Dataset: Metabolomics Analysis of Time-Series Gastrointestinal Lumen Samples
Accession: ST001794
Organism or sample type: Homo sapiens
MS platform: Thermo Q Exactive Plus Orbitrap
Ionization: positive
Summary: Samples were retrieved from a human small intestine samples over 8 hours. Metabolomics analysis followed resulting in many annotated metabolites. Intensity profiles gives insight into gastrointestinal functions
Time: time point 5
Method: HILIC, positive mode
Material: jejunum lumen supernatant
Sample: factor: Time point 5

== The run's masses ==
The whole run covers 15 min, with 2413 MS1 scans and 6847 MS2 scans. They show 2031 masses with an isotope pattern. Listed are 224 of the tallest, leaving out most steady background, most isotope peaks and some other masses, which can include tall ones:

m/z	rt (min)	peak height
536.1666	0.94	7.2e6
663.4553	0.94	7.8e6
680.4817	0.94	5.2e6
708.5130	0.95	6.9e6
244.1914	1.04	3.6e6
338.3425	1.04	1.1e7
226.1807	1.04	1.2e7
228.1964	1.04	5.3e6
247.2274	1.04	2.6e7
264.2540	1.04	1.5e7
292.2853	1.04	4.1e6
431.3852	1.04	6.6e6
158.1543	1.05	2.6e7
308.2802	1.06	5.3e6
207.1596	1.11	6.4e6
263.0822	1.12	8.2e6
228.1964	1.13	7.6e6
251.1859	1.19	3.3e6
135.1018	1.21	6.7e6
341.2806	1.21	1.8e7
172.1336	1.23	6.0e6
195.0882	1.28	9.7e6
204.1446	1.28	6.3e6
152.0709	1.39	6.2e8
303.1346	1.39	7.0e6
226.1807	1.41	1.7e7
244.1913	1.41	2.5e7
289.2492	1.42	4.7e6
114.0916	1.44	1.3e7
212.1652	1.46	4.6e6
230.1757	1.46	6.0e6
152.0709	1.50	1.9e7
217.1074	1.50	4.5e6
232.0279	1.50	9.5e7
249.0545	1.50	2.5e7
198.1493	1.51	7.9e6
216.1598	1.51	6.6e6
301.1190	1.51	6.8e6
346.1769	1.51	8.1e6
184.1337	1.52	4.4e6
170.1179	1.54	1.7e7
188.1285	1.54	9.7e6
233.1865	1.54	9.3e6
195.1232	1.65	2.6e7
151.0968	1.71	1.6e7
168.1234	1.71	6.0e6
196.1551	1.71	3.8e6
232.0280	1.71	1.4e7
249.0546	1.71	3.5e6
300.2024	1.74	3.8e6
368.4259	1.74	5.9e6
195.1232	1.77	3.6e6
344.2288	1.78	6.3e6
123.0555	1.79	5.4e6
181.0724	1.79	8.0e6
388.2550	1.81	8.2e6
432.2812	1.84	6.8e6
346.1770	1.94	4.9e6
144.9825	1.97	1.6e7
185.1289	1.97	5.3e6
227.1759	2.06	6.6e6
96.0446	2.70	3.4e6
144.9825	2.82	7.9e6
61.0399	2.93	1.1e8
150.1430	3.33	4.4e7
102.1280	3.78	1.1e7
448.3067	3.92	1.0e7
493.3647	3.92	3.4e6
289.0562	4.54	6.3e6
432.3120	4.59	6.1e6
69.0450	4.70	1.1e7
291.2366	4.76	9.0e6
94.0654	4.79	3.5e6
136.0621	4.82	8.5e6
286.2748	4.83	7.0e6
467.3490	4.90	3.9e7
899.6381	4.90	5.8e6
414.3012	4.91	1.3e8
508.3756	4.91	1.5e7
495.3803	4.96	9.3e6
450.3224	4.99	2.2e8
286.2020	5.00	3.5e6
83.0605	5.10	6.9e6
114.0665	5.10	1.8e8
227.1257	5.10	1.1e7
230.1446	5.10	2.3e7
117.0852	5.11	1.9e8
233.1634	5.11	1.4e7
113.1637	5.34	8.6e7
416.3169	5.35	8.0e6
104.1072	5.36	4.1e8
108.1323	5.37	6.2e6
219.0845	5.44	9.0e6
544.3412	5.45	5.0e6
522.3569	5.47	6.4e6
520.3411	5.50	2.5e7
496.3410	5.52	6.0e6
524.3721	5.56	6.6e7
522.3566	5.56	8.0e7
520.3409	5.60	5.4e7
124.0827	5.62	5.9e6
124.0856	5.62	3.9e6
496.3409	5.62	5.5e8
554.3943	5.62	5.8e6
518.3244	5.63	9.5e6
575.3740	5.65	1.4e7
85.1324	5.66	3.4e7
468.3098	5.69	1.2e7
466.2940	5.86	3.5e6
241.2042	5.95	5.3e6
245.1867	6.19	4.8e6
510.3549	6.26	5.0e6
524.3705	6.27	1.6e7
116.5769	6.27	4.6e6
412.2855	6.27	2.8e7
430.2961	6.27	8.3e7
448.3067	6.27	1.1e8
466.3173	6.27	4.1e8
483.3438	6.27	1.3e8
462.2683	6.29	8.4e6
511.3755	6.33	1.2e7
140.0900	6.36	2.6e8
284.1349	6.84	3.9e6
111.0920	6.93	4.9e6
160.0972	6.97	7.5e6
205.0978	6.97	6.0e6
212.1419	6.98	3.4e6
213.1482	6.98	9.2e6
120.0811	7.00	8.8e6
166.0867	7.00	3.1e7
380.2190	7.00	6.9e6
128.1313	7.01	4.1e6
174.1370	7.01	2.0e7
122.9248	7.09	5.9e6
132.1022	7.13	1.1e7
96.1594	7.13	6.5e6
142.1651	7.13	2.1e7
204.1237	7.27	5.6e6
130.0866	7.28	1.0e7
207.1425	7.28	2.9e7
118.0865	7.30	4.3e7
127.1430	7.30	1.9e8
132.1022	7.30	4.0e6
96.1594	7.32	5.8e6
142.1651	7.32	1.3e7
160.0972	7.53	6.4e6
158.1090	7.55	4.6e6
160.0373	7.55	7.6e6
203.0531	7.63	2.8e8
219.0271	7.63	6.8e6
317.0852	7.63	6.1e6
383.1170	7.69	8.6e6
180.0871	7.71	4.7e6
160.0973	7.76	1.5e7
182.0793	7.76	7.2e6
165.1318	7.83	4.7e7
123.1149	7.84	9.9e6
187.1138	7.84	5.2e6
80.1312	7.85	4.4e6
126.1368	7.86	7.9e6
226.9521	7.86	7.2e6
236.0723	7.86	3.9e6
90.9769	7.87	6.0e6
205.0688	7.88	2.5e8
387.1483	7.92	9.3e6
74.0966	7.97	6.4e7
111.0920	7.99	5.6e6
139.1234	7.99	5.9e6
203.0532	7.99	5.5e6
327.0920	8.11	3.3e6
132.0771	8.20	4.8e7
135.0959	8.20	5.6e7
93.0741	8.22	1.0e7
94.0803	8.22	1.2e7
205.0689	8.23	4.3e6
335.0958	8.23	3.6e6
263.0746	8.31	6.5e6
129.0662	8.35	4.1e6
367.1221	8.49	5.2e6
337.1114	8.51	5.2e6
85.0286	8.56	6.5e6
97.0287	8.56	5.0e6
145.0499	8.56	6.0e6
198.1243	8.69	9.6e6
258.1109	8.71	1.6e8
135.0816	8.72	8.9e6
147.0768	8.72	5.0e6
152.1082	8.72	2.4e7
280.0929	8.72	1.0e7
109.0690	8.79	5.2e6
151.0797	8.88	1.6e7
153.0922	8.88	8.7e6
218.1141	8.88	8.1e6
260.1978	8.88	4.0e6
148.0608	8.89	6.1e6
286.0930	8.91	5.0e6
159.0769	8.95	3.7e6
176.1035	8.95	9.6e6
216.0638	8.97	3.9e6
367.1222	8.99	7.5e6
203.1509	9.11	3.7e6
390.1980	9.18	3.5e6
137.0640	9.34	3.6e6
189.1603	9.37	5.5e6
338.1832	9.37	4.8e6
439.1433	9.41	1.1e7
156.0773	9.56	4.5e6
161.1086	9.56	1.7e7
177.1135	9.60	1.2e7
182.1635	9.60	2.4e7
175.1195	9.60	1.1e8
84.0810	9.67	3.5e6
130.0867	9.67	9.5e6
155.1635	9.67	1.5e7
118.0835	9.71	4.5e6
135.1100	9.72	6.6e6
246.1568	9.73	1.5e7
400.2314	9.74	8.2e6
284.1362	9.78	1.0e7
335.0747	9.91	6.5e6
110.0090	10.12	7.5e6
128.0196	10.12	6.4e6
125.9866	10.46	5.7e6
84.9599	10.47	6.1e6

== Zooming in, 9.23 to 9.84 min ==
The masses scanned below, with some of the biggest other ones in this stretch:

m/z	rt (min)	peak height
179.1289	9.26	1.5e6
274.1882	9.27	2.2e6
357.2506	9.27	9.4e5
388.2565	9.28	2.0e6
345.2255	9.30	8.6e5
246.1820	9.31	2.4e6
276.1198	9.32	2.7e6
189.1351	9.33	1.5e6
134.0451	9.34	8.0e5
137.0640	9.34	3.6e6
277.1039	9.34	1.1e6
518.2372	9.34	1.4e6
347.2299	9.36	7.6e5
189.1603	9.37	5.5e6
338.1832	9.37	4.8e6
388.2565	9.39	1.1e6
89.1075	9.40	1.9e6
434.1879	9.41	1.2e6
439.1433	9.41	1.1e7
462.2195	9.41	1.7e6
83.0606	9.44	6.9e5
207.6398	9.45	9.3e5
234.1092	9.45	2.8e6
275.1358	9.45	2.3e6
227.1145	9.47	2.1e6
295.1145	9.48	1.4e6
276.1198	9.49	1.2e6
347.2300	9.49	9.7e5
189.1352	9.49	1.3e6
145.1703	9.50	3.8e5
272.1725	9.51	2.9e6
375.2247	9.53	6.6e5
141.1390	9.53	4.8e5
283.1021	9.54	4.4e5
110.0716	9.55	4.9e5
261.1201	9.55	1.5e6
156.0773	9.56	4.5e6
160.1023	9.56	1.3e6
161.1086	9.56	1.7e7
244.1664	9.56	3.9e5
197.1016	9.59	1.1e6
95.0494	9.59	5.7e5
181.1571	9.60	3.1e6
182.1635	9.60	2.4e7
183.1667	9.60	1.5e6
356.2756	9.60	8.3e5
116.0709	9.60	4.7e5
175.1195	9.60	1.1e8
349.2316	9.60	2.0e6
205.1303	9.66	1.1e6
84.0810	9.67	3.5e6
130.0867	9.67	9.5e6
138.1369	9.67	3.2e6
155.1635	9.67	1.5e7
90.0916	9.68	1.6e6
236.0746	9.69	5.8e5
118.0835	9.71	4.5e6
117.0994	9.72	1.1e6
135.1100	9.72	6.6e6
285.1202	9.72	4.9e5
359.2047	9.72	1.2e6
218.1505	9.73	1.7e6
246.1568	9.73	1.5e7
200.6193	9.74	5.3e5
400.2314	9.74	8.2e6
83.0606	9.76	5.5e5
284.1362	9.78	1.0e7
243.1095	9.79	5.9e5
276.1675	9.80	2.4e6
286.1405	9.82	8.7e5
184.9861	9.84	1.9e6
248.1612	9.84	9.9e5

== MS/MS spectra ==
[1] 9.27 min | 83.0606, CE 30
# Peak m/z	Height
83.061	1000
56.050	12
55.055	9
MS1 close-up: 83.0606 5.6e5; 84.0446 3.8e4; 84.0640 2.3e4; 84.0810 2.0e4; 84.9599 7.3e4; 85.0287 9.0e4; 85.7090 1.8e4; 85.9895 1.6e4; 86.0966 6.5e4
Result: Mass differences fit HCN to 56.050. Ion formula C4H7N2+; adduct and structure open. Possibly formed in the source.

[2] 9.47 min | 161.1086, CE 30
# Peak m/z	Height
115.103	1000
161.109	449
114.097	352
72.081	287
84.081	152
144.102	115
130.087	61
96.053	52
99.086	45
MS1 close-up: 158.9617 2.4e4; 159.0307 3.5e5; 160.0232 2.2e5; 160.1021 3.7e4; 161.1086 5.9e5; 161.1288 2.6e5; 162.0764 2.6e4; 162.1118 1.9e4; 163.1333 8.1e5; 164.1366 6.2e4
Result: Mass differences fit CH2O2 to 115.103.

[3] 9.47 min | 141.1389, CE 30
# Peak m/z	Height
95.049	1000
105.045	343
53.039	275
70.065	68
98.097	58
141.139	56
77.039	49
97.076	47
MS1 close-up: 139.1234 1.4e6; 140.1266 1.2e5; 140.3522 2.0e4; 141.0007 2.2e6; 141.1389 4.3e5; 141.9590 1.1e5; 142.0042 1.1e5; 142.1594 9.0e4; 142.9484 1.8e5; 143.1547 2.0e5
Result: Assigned ions: 98.097 C6H12N+, 70.065 C4H8N+, 53.039 C4H5+. C8H17N2+; most likely C8H16N2 as [M+H]+. No structure assigned. Much of the strong signal is not assigned to this ion. The spectrum may be mixed.

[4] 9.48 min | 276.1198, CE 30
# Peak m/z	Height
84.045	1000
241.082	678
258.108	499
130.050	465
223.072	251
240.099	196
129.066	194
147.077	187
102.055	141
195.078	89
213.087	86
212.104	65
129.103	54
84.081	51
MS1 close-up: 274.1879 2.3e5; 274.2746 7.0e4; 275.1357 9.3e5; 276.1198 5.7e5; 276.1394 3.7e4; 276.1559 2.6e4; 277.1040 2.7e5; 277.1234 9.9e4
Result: Mass differences fit H2O to 258.108, H2O + NH3 to 241.082, 2 H2O to 240.099, C5H7NO3 to 147.077. C10H18N3O6+; most likely C10H17N3O6 as [M+H]+. No structure assigned. Class: Carboxylic acids and derivatives.
Possible structures for C10H17N3O6 [M+H]+ (probability):
- Gln-Glu, NC(=O)CCC(N)C(=O)NC(CCC(=O)O)C(=O)O (7%)
- Glu-Gln, NC(=O)CCC(NC(=O)C(N)CCC(=O)O)C(=O)O (7%)
- gamma-Glutamylglutamine, NC(=O)CCC(NC(=O)CCC(N)C(=O)O)C(=O)O (6%)
- other (80%)

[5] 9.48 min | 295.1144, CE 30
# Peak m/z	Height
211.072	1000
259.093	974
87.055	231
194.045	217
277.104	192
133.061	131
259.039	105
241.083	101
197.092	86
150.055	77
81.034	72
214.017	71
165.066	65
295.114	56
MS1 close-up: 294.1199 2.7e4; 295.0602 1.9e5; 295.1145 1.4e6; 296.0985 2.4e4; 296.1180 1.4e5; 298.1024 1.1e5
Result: Peaks explained: 259.093 C10H15N2O6+, 211.072 C9H11N2O4+. C10H19N2O8+; most likely C10H18N2O8 as [M+H]+. No structure assigned.
Possible structures for C10H18N2O8 [M+H]+ (probability):
- Fructose-asparagine, NC(=O)CC(NCC(=O)C(O)C(O)C(O)CO)C(=O)O (22%)
- NC(=O)CC(NCC1(O)OCC(O)C(O)C1O)C(=O)O (4%)
- NC(=O)CC(NC(C=O)C(O)C(O)C(O)CO)C(=O)O (in silico) (4%)
- other (70%)

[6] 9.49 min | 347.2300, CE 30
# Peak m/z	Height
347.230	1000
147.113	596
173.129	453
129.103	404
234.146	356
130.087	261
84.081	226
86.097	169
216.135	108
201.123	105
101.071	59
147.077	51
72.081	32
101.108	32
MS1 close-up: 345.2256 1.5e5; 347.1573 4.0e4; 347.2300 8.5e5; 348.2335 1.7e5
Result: Tentatively isoleucylseryllysine, CCC(C)C(N)C(=O)NC(CO)C(=O)NC(CCCCN)C(=O)O or a related isomer (C15H30N4O5, [M+H]+). Class: Polypeptides.

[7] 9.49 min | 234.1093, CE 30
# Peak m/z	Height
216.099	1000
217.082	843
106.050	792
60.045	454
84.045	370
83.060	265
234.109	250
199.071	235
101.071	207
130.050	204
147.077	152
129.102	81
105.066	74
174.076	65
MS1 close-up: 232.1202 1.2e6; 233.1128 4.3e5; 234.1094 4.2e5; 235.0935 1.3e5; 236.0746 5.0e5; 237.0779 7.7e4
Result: Mass differences fit NH3 to 217.082, H2O to 216.099, H2O + NH3 to 199.071. Fragment formulas: 217.082 C8H13N2O5+, 216.099 C8H14N3O4+, 106.050 C3H8NO3+. Tentatively Glutaminyl-serine, NC(=O)CCC(N)C(=O)NC(CO)C(=O)O or a related isomer (C8H15N3O5, [M+H]+). Class: Carboxylic acids and derivatives.

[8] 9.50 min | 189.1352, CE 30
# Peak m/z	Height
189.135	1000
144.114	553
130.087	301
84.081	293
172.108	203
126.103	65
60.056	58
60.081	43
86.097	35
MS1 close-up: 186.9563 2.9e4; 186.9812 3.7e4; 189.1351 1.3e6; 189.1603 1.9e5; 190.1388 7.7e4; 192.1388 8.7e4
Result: [M+H]+ of Homoarginine (C7H16N4O2); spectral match. NC(N)=NCCCCC(N)C(=O)O No standard was run, so an isomer is possible.

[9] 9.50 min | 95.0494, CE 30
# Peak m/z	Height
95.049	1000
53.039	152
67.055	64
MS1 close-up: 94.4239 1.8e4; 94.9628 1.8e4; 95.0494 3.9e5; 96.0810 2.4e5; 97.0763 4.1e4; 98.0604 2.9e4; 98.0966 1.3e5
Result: Mass differences fit CO to 67.055, C2H2O to 53.039. C6H7O+; most likely C6H6O as [M+H]+. No structure assigned.
Possible structures for C6H6O [M+H]+ (probability):
- Phenol, Oc1ccccc1 (41%)
- bicyclo[2.2.0]hex-5-en-2-one, O=C1CC2C=CC12 (4%)
- other (55%)

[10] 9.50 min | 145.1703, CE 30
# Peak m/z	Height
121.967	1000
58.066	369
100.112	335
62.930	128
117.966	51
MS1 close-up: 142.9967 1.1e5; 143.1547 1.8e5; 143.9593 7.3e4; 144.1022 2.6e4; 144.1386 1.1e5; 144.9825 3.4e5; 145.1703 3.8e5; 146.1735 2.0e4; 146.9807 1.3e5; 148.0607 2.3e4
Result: Mass differences fit C2H7N to 100.112. Assigned ions: 100.112 C6H14N+, 58.066 C3H8N+. Best ion formula, uncertain: C8H21N2+. Much of the strong signal is not assigned to this ion.

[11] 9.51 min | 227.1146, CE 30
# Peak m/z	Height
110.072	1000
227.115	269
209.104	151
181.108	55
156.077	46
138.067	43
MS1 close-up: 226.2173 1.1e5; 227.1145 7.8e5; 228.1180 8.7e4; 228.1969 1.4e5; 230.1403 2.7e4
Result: Mass differences fit H2O to 209.104. Peaks explained: 209.104 C9H13N4O2+, 110.072 C5H8N3+. Tentatively CC(NC(=O)C(N)Cc1cnc[nH]1)C(=O)O or a related isomer (C9H14N4O3, [M+H]+).

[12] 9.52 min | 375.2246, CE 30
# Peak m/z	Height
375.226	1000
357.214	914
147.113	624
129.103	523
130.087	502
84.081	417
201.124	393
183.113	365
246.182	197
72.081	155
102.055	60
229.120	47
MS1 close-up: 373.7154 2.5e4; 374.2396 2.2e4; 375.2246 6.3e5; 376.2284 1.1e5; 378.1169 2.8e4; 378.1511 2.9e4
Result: Assigned product ions: 357.214 C16H29N4O5+, 147.113 C6H15N2O2+. C16H31N4O6+; most likely C16H30N4O6 as [M+H]+. No structure assigned.
Possible structures for C16H30N4O6 [M+H]+ (probability):
- glutamylvalyllysine, CC(C)C(NC(=O)C(N)CCC(=O)O)C(=O)NC(CCCCN)C(=O)O (48%)
- other (52%)

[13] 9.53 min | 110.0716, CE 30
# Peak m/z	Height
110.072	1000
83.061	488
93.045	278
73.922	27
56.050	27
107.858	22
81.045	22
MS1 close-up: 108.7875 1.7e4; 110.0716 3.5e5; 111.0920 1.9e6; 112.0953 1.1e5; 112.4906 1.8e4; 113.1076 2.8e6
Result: Ion formula C5H8N3+; adduct and structure open. Possibly formed in the source.

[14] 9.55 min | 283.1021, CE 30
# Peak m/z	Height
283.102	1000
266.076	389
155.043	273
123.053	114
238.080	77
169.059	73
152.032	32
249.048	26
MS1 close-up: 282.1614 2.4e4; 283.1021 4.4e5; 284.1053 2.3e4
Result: Assigned ions: 266.076 C9H13N3NaO5+, 238.080 C8H13N3NaO4+, 169.059 C5H10N2NaO3+, 155.043 C4H8N2NaO3+, 152.032 C5H7NNaO3+, 123.053 C4H8N2NaO+. C9H16N4NaO5+; most likely C9H16N4O5 as [M+Na]+. No structure assigned. Class: Carboxylic acids and derivatives.
Possible structures for C9H16N4O5 [M+Na]+ (probability):
- Asn-Gln, NC(=O)CCC(NC(=O)C(N)CC(N)=O)C(=O)O (45%)
- Glutaminyl-asparagine, NC(=O)CCC(N)C(=O)NC(CC(N)=O)C(=O)O (6%)
- other (49%)

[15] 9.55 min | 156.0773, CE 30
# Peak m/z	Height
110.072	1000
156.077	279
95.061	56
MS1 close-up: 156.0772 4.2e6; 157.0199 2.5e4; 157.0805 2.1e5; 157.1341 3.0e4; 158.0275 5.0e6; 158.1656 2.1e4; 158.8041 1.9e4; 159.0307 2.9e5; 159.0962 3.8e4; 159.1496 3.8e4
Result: Ion formula C6H10N3O2+; adduct and structure open. Class: Carboxylic acids and derivatives. Possibly formed in the source.

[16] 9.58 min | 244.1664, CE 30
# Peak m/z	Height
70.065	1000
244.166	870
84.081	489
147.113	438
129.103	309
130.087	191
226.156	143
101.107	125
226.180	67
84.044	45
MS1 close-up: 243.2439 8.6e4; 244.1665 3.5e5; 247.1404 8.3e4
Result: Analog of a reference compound (CCCC=CC(=O)NC(CCCCN)C(=O)O); mass difference +0.9952, +N -CH. Ion C11H22N3O3+, neutral C11H21N3O3. Treat the relationship as a lead only.

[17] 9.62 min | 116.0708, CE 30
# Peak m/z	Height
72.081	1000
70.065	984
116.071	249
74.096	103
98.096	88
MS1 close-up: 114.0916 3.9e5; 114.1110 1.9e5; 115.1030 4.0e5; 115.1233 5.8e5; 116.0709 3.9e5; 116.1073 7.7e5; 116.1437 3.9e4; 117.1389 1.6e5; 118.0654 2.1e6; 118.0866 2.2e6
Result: Ion formula C5H10NO2+; adduct and structure open. Possibly formed in the source.

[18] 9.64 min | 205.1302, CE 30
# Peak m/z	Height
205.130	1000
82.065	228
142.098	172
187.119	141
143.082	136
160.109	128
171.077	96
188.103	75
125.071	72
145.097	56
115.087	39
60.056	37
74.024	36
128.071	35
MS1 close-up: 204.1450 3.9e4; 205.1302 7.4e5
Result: C7H17N4O3+; most likely C7H16N4O3 as [M+H]+. No structure assigned. Class: Carboxylic acids and derivatives.

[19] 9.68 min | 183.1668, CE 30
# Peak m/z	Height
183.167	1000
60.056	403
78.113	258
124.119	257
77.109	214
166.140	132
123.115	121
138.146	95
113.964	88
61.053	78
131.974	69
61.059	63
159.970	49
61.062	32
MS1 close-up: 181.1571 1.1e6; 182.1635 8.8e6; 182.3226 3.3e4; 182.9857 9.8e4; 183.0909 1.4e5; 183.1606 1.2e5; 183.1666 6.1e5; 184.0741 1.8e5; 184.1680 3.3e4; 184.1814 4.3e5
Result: Mass differences fit NH3 to 166.140, CH3NO to 138.146.

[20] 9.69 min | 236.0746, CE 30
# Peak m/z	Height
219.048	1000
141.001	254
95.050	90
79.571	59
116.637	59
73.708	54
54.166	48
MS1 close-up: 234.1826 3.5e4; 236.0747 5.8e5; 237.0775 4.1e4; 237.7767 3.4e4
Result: Mass differences fit NH3 to 219.048. Best structure, with high confidence: Diphenylsulfone, O=S(=O)(c1ccccc1)c1ccccc1 (C12H10O2S, [M+NH4]+).
Possible structures for C12H10O2S [M+NH4]+ (probability):
- Diphenylsulfone, O=S(=O)(c1ccccc1)c1ccccc1 (95%)
- other (5%)

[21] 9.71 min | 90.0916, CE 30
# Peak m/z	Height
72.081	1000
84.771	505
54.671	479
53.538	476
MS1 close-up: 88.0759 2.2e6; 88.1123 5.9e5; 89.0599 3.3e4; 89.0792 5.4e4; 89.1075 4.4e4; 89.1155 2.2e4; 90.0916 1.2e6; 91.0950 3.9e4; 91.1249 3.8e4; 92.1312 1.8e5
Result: Mass differences fit H2O to 72.081. Ion formula C4H12NO+; adduct and structure open. This scan alone may not settle the call.

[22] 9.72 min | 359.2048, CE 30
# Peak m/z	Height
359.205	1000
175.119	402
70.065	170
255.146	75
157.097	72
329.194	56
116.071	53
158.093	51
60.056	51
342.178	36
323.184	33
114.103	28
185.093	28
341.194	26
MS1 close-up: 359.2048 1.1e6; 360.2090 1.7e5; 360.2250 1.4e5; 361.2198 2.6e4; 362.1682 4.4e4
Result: Mass differences fit CH2O to 329.194. Tentatively Ser-Pro-Arg, NC(N)=NCCCC(NC(=O)C1CCCN1C(=O)C(N)CO)C(=O)O or a related isomer (C14H26N6O5, [M+H]+).

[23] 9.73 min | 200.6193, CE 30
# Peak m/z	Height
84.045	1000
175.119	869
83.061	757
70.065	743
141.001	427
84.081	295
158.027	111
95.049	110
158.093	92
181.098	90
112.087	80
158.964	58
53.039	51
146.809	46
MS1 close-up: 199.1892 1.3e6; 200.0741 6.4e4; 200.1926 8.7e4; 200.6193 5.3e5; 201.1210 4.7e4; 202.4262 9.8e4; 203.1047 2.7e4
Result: No annotation.

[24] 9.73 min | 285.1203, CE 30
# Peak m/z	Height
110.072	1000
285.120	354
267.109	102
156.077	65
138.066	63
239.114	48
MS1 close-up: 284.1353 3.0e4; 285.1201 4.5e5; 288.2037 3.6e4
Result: C11H17N4O5+; most likely C11H16N4O5 as [M+H]+. No structure assigned.
Possible structures for C11H16N4O5 [M+H]+ (probability):
- Glutamylhistidine, NC(CCC(=O)O)C(=O)NC(Cc1c[nH]cn1)C(=O)O (22%)
- other (78%)

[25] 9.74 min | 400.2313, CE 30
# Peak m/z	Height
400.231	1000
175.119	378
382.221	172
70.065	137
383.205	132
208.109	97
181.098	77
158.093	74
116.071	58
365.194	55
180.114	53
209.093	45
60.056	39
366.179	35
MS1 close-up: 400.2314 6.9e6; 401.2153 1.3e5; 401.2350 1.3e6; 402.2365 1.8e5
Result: Mass differences fit NH3 to 383.205, H2O to 382.221, H2O + NH3 to 365.194. Tentatively glutaminylprolylarginine, NC(=O)CCC(N)C(=O)N1CCCC1C(=O)NC(CCCN=C(N)N)C(=O)O or a related isomer (C16H29N7O5, [M+H]+).

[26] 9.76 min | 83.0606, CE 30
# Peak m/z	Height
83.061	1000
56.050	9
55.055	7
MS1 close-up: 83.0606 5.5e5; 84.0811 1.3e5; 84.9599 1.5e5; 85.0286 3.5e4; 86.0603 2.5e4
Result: Mass differences fit HCN to 56.050. C4H7N2+; most likely C4H6N2 as [M+H]+. No structure assigned.
Possible structures for C4H6N2 [M+H]+ (probability):
- Fomepizole, Cc1cn[nH]c1 (35%)
- 4-methylimidazole, Cc1cnc[nH]1 (5%)
- N-methylpyrazole, Cn1cccn1 (4%)
- 5-methyl-1H-pyrazole, Cc1ccn[nH]1 (3%)
- 1-Methylimidazole, Cn1ccnc1 (3%)
- other (50%)

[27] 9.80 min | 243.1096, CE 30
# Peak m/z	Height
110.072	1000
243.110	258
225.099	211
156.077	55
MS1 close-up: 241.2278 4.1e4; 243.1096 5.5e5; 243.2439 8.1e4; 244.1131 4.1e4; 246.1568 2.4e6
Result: Ion formula C9H15N4O4+; adduct and structure open.

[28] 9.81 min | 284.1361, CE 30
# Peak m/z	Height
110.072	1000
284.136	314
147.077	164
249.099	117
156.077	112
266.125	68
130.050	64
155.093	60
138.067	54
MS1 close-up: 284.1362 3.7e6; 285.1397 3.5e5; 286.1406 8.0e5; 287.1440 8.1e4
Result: Peaks explained: 249.099 C11H13N4O3+, 147.077 C5H11N2O3+, 110.072 C5H8N3+. C11H18N5O4+; most likely C11H17N5O4 as [M+H]+. No structure assigned. Class: Carboxylic acids and derivatives.
Possible structures for C11H17N5O4 [M+H]+ (probability):
- Histidylglutamine, NC(=O)CCC(NC(=O)C(N)Cc1c[nH]cn1)C(=O)O (10%)
- glutaminylhistidine, NC(=O)CCC(N)C(=O)NC(Cc1cnc[nH]1)C(=O)O (4%)
- other (86%)

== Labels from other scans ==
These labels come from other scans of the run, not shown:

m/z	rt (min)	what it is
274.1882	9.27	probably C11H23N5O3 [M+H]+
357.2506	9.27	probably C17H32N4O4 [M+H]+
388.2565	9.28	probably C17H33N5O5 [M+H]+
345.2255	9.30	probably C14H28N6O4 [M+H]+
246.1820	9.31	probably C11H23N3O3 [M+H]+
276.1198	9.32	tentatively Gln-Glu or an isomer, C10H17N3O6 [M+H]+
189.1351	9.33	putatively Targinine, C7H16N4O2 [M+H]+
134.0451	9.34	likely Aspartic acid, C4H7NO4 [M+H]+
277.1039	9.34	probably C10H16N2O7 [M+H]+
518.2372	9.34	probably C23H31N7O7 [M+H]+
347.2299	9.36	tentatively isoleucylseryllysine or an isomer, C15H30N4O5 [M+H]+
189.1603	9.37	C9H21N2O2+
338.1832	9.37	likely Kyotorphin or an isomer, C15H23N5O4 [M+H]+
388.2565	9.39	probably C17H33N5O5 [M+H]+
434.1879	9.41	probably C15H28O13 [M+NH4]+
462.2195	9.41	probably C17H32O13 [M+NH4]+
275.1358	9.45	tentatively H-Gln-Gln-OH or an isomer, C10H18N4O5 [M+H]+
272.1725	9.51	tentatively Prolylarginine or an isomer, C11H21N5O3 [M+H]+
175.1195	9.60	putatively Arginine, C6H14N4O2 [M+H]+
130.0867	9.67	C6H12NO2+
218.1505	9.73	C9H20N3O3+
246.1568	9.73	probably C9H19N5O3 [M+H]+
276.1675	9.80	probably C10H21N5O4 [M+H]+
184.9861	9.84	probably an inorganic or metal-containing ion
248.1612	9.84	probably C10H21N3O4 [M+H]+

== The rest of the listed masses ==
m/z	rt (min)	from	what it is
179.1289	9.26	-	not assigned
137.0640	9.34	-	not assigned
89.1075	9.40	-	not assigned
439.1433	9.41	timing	probably [M+Na]+ of the molecule that gives 434.1879 (C15H28O13)
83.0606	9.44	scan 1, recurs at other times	C4H7N2+ (perhaps background, or a peak's tail)
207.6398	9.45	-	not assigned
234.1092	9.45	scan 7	tentatively Glutaminyl-serine or an isomer, C8H15N3O5 [M+H]+
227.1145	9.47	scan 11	tentatively CC(NC(=O)C(N)Cc1cnc[nH]1)C(=O)O or an isomer, C9H14N4O3 [M+H]+
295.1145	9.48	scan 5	probably C10H18N2O8 [M+H]+
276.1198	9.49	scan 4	probably C10H17N3O6 [M+H]+
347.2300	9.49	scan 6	tentatively isoleucylseryllysine or an isomer, C15H30N4O5 [M+H]+
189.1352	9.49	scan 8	putatively Homoarginine, C7H16N4O2 [M+H]+
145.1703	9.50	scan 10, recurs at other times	tentatively C8H21N2+ (the spectrum may be mixed) (perhaps background, or a peak's tail)
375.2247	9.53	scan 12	probably C16H30N4O6 [M+H]+
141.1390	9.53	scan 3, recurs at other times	probably C8H16N2 [M+H]+ (the spectrum may be mixed) (perhaps background, or a peak's tail)
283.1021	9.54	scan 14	probably C9H16N4O5 [M+Na]+
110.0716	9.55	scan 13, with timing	C5H8N3+, probably an in-source fragment of the molecule that gives 156.0773 (C6H10N3O2+)
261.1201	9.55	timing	probably [M+H]+ of the molecule that gives 283.1021 (C9H16N4O5)
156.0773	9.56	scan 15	C6H10N3O2+
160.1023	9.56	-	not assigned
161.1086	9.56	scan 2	not assigned
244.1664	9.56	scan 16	C11H22N3O3+
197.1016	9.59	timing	probably [M+Na]+ of the molecule that gives 175.1195 (putatively Arginine)
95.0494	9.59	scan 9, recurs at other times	probably C6H6O [M+H]+ (perhaps background, or a peak's tail)
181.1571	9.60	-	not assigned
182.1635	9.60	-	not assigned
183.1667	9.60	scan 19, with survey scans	probably an isotope peak of 182.1635
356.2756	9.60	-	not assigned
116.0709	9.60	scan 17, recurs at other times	C5H10NO2+ (perhaps background, or a peak's tail)
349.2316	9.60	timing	probably [2M+H]+ of the molecule that gives 175.1195 (putatively Arginine)
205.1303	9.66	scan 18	probably C7H16N4O3 [M+H]+
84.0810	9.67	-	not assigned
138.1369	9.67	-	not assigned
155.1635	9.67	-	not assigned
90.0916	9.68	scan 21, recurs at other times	probably C4H12NO+ (perhaps background, or a peak's tail)
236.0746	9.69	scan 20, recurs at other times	Diphenylsulfone, C12H10O2S [M+NH4]+, usually a lab contaminant (perhaps background, or a peak's tail)
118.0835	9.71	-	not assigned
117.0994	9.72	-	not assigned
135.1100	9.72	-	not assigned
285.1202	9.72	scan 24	probably C11H16N4O5 [M+H]+
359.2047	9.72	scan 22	tentatively Ser-Pro-Arg or an isomer, C14H26N6O5 [M+H]+
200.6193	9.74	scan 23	not assigned
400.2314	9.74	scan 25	tentatively glutaminylprolylarginine or an isomer, C16H29N7O5 [M+H]+
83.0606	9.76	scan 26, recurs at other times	probably C4H6N2 [M+H]+ (perhaps background, or a peak's tail)
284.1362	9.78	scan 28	probably C11H17N5O4 [M+H]+
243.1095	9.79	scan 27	C9H15N4O4+
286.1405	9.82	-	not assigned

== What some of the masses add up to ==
- At 9.41 min, 2 masses probably come from one molecule, C15H28O13: 434.1879 [M+NH4]+ and 439.1433 [M+Na]+.
- At 9.54 min, 2 masses probably come from one molecule, C9H16N4O5: 283.1021 [M+Na]+ and 261.1201 [M+H]+.
- At 9.60 min, 3 masses probably come from one molecule, putatively Arginine (C6H14N4O2): 175.1195 [M+H]+, 197.1016 [M+Na]+ and 349.2316 [2M+H]+.